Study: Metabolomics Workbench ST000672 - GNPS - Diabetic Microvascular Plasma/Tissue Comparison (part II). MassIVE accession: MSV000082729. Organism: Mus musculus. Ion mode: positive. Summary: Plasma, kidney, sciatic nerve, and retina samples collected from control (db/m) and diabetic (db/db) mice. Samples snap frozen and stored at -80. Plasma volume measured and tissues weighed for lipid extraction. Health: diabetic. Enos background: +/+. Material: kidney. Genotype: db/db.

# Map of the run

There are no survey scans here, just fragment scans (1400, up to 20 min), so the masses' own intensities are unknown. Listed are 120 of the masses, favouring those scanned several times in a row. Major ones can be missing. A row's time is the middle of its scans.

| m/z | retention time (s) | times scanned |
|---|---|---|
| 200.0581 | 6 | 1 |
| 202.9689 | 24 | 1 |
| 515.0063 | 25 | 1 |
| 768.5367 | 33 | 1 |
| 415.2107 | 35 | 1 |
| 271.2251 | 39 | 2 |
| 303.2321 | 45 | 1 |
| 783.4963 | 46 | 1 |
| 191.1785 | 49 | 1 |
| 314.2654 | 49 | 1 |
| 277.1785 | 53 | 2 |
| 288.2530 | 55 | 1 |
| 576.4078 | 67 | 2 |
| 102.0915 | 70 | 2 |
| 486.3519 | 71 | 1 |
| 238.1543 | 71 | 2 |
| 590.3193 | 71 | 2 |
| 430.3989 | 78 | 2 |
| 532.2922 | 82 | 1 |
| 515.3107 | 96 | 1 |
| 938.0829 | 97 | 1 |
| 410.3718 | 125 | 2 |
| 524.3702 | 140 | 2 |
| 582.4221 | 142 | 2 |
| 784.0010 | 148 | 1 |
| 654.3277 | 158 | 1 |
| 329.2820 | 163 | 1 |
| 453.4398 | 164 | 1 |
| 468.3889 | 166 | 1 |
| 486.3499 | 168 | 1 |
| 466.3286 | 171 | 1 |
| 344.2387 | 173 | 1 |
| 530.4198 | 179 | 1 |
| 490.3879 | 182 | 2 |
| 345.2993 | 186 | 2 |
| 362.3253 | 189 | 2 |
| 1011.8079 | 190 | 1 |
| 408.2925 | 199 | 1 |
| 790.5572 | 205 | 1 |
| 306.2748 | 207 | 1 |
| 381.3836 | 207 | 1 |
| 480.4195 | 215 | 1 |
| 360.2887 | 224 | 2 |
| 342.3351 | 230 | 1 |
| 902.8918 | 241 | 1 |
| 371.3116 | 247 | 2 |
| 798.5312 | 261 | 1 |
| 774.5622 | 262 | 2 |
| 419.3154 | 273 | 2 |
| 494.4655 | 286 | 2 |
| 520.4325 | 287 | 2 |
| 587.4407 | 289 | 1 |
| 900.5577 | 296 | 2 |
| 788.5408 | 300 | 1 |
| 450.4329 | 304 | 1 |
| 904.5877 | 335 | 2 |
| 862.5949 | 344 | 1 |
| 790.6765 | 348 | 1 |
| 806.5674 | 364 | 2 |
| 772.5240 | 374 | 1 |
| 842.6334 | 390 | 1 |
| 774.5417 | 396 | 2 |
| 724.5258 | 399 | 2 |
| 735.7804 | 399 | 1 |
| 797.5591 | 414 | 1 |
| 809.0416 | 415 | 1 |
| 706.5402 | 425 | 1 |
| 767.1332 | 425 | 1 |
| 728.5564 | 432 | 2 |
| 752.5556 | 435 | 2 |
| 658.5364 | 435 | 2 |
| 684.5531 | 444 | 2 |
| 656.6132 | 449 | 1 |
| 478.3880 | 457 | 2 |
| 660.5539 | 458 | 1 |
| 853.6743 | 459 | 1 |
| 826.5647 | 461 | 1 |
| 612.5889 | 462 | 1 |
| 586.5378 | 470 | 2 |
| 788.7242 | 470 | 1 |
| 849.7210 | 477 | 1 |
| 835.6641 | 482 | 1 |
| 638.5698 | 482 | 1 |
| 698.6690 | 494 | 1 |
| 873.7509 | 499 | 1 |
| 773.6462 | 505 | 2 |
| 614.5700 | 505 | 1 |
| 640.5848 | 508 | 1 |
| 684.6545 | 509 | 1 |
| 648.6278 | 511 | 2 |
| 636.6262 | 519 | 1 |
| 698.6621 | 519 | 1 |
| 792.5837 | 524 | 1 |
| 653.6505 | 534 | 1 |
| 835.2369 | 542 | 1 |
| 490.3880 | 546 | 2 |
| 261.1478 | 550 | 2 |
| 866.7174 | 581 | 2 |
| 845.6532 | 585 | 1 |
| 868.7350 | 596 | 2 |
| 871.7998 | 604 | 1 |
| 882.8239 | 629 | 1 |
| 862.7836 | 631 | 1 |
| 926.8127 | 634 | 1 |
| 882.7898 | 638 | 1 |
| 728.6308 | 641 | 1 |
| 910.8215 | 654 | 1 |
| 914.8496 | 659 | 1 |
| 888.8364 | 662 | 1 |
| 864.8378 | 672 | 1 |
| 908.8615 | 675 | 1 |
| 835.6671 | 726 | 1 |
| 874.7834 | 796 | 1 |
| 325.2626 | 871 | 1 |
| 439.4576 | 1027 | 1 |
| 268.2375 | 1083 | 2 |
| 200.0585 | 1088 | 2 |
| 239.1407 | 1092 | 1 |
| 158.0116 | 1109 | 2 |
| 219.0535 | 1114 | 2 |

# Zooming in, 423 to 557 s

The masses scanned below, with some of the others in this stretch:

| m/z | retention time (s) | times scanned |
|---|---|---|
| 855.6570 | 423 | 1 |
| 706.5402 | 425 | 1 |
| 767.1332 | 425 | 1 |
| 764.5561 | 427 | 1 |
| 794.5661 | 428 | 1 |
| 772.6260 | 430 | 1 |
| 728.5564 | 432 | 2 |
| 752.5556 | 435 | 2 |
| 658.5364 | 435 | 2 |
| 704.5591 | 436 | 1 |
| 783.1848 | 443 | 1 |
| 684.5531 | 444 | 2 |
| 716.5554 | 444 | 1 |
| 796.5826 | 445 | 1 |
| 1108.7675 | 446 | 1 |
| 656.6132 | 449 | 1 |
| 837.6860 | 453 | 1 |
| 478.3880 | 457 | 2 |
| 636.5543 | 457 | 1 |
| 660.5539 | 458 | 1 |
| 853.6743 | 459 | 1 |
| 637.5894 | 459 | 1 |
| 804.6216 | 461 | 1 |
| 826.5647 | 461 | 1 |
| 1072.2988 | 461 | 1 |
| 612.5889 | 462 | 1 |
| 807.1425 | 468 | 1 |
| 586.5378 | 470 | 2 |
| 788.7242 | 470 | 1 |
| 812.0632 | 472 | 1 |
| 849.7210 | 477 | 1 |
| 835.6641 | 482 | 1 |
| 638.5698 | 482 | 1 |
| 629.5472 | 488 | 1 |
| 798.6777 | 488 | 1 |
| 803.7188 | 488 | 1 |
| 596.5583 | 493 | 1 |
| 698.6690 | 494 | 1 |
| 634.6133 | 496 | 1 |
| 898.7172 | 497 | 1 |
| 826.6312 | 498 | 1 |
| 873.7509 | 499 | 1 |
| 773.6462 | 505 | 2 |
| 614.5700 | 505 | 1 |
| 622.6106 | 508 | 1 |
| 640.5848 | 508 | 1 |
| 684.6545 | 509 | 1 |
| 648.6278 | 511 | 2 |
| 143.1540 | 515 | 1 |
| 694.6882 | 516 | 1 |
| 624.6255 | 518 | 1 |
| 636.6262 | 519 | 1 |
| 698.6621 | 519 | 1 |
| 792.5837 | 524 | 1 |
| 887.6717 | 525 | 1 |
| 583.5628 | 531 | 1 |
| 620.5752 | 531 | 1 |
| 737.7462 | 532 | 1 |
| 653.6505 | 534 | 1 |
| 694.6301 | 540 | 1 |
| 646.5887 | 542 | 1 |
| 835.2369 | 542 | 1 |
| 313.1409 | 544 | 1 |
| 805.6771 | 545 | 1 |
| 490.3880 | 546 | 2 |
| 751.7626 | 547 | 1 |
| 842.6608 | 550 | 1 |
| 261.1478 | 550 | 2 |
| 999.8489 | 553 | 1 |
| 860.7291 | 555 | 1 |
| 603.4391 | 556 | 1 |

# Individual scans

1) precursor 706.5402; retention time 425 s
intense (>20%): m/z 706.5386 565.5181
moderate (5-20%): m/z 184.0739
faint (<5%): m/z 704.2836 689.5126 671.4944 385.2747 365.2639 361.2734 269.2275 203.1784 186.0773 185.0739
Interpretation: Ion formula C38H77NO8P+; adduct and structure open. Class: Glycerophospholipids.

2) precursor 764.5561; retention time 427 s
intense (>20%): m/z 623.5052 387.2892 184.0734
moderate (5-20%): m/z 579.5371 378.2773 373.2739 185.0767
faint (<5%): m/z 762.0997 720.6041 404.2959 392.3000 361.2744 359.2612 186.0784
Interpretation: Lipid: PC O-36:6 (C44H78NO7P, [M+H]+). Sum composition; the individual chains are not resolved.

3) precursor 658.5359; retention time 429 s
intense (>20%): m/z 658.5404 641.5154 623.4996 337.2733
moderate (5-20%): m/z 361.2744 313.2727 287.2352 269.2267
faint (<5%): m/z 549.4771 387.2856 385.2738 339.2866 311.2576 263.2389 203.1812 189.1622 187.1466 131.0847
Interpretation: The fragments point to diacylglycerol: DG 18:2_20:4, C41H68O5, [M+NH4]+.

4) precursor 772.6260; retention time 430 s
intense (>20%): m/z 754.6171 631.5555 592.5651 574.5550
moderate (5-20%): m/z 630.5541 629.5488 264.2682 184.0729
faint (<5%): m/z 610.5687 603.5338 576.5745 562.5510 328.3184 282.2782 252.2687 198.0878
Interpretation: Lipid HexCer 38:1;O3 (C44H85NO9, [M+H]+); chains and positions are not fixed.

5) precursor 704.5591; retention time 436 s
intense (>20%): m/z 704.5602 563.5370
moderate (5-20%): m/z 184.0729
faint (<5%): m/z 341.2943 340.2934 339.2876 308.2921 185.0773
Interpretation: Ion formula C39H79NO7P+; adduct and structure open. Class: Glycerophospholipids.

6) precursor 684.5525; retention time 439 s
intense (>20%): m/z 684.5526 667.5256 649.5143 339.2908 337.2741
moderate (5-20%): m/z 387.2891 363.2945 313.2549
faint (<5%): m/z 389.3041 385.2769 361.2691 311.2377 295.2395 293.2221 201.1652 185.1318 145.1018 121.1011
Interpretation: [M+NH4]+ of DG 40:7, C43H70O5 (rule-based lipid annotation).

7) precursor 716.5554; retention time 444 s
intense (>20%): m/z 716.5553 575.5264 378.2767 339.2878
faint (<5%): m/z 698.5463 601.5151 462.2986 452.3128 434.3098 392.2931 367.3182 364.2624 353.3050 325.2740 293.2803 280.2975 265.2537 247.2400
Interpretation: Best ion formula, uncertain: C40H79NO7P+. Class: Glycerophospholipids. This scan alone may not settle the call.

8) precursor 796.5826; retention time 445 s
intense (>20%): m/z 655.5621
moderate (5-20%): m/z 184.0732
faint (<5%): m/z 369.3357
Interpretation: Ion formula C45H83NO8P+; adduct and structure open. Class: Glycerophospholipids.

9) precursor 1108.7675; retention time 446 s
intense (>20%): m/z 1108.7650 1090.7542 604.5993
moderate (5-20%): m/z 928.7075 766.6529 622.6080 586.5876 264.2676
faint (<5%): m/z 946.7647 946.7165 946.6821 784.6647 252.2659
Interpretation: Precursor loses C6H12O6 to 928.7075. Ion formula C58H110NO18+; adduct and structure open.

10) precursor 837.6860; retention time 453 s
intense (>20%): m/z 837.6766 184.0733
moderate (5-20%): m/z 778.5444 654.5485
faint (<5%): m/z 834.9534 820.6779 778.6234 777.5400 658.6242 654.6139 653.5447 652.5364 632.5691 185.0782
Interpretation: Likely the lipid SM 44:4;O2 (C49H93N2O6P, [M+H]+).

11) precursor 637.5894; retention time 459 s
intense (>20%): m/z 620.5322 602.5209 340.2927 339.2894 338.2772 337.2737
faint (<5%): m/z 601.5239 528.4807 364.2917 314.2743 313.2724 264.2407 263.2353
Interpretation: Best ion formula, uncertain: C39H77N2O4+. Some main peaks are unassigned, so the spectrum may be mixed.

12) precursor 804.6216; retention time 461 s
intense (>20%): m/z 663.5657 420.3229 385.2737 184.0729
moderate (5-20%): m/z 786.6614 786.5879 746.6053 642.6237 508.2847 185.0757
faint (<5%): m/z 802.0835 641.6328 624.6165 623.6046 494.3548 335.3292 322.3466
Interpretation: Best ion formula, uncertain: C46H88NNaO6P+. This ion alone may not settle the call.

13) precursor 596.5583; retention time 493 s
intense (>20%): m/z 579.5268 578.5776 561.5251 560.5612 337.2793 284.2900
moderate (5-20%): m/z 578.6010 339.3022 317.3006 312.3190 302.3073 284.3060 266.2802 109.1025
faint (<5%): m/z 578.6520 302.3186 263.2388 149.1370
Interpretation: Precursor loses H2O + NH3 to 561.5251. Best ion formula, uncertain: C37H74NO4+. This scan alone may not settle the call.

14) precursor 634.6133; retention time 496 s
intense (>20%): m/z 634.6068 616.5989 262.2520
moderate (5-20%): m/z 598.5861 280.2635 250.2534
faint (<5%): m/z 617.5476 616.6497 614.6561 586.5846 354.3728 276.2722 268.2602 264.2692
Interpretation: Ion formula C41H80NO3+; adduct and structure open. This scan alone may not settle the call.

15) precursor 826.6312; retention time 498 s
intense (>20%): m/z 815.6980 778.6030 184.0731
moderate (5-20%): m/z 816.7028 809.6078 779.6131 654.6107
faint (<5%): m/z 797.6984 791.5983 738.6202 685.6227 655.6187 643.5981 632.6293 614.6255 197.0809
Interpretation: Precursor loses NH3 to 809.6078. Best ion formula, uncertain: C47H89NO8P+. This scan alone may not settle the call. Some main peaks are unassigned, so the spectrum may be mixed.

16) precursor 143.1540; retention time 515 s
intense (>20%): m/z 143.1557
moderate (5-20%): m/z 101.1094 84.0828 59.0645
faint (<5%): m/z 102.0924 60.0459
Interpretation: Best ion formula, uncertain: C8H19N2+. This spectrum alone may not be enough to confirm it.

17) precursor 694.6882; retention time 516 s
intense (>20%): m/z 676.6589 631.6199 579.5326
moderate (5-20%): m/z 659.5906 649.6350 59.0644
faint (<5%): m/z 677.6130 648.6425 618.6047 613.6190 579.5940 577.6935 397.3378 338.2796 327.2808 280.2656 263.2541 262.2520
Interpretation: Reads as inorganic or metal-containing ion.

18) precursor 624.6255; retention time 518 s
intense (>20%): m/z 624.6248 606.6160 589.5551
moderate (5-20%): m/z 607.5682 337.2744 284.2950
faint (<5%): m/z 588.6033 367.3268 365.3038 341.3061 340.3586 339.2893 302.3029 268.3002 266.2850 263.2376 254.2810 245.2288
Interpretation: Precursor loses H2O to 606.6160. A weak lead: Cer 40:0;O2, C40H81NO3, [M+H]+.

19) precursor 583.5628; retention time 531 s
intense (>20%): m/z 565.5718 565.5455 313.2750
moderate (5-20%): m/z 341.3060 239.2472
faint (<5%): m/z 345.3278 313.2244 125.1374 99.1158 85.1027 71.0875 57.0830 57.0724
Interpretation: Ion formula C37H75O4+; adduct and structure open. This scan alone may not settle the call.

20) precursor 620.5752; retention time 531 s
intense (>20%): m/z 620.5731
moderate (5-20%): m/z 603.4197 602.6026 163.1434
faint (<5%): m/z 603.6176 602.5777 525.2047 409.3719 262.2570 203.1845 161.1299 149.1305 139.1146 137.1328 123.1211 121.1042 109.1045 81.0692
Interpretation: Low-mass fragments fit 163.1434 C7H19N2O2+, 137.1328 C10H17+.

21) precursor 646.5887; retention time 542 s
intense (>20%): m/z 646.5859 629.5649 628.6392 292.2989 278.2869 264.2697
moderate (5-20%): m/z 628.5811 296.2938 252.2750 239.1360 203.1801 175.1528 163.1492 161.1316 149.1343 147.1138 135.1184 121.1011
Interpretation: Precursor loses NH3 to 629.5649, H2O to 628.5811. Low-mass fragments fit 163.1492 C12H19+, 121.1011 C9H13+.

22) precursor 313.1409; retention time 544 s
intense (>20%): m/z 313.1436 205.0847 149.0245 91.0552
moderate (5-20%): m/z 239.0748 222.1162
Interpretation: [M+H]+ of C19H20O4; probably Benzyl butyl phthalate, CCCCOC(=O)c1ccccc1C(=O)OCc1ccccc1 or a near isomer. Class: Benzene and substituted derivatives.
Possible structures for C19H20O4 [M+H]+ (probability):
Benzyl butyl phthalate, CCCCOC(=O)c1ccccc1C(=O)OCc1ccccc1: 45%
not listed: 55%

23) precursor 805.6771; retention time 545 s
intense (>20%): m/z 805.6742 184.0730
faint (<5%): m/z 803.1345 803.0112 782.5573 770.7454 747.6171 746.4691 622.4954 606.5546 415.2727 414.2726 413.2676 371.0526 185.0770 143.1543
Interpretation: Best ion formula, uncertain: C45H94N2O7P+.

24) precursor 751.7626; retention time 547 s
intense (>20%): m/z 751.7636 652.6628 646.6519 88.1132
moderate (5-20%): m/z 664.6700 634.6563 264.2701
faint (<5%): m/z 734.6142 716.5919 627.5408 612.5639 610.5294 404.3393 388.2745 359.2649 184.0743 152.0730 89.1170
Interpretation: Low-mass fragments fit 88.1132 C5H14N+. Tentative formulas, best first: C48H99N2O3+ 0.12.

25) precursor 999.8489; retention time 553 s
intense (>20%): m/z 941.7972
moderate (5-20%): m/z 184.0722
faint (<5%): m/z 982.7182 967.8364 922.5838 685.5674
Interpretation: Best ion formula, uncertain: C58H115N2O10+.

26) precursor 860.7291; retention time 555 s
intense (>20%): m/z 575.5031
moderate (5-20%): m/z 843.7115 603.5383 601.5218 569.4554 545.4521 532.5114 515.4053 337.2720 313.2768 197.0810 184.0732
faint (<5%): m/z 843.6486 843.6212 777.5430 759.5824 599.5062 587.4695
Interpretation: Best ion formula, uncertain: C53H98NO7+.

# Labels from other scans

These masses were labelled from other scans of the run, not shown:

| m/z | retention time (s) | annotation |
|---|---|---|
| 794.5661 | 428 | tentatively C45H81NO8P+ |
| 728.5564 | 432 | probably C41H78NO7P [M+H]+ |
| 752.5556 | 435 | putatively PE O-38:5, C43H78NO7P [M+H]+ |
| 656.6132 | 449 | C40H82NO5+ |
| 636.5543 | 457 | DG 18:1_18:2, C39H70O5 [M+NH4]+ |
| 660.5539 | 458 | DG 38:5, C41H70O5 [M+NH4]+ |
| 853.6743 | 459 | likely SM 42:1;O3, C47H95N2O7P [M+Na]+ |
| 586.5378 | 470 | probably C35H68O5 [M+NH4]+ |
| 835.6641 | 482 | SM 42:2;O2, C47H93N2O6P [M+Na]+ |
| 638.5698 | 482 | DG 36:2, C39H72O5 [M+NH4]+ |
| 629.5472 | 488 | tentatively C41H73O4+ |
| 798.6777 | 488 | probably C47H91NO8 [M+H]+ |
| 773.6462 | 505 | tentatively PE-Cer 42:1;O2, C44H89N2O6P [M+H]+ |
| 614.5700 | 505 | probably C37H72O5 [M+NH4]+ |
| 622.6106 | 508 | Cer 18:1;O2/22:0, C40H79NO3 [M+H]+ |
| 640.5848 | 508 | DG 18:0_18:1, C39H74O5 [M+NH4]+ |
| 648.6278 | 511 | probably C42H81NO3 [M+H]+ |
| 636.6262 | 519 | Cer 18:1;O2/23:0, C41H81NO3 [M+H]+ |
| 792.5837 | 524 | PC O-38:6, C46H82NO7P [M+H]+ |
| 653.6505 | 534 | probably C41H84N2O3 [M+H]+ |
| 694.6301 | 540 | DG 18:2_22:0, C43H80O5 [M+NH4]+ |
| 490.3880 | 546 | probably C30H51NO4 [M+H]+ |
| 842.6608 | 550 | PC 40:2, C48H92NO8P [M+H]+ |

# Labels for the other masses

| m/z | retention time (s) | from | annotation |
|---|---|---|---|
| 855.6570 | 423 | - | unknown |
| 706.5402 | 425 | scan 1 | C38H77NO8P+ |
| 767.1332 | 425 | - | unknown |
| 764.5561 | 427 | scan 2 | PC O-36:6, C44H78NO7P [M+H]+ |
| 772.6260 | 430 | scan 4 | HexCer 38:1;O3, C44H85NO9 [M+H]+ |
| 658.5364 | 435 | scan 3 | DG 18:2_20:4, C41H68O5 [M+NH4]+ |
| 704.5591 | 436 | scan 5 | C39H79NO7P+ |
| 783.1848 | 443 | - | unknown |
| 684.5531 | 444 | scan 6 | DG 40:7, C43H70O5 [M+NH4]+ |
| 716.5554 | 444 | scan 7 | tentatively C40H79NO7P+ |
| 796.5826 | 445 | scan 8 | C45H83NO8P+ |
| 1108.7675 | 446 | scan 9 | probably C58H110NO18+ |
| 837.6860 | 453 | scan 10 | likely SM 44:4;O2, C49H93N2O6P [M+H]+ |
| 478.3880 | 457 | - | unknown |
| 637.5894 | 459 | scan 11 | tentatively C39H77N2O4+ (the spectrum may be mixed) |
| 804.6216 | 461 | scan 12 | tentatively C46H88NNaO6P+ |
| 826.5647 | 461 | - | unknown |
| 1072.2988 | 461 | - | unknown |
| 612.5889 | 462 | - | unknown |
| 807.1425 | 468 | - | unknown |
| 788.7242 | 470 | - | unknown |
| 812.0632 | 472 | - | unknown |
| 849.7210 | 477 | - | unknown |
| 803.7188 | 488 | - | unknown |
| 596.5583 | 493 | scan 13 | tentatively C37H74NO4+ |
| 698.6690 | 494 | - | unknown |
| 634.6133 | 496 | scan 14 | probably C41H80NO3+ |
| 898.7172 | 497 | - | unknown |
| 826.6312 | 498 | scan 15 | tentatively C47H89NO8P+ (the spectrum may be mixed) |
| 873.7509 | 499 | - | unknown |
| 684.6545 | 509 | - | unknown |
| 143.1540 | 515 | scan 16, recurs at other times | tentatively C8H19N2+ (perhaps background, or a peak's tail) |
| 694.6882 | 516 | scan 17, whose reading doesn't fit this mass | unknown |
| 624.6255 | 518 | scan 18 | tentatively Cer 40:0;O2, C40H81NO3 [M+H]+ |
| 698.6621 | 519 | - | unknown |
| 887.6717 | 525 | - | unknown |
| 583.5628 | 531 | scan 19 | probably C37H75O4+ |
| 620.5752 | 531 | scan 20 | unknown |
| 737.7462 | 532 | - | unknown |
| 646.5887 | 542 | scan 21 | unknown |
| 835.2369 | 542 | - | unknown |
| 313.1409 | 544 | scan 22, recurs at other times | likely Benzyl butyl phthalate or an isomer, C19H20O4 [M+H]+, usually a lab contaminant (perhaps background, or a peak's tail) |
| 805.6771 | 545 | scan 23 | tentatively C45H94N2O7P+ |
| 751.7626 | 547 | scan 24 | unknown |
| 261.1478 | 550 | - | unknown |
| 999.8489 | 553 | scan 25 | tentatively C58H115N2O10+ |
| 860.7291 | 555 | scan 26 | tentatively C53H98NO7+ |
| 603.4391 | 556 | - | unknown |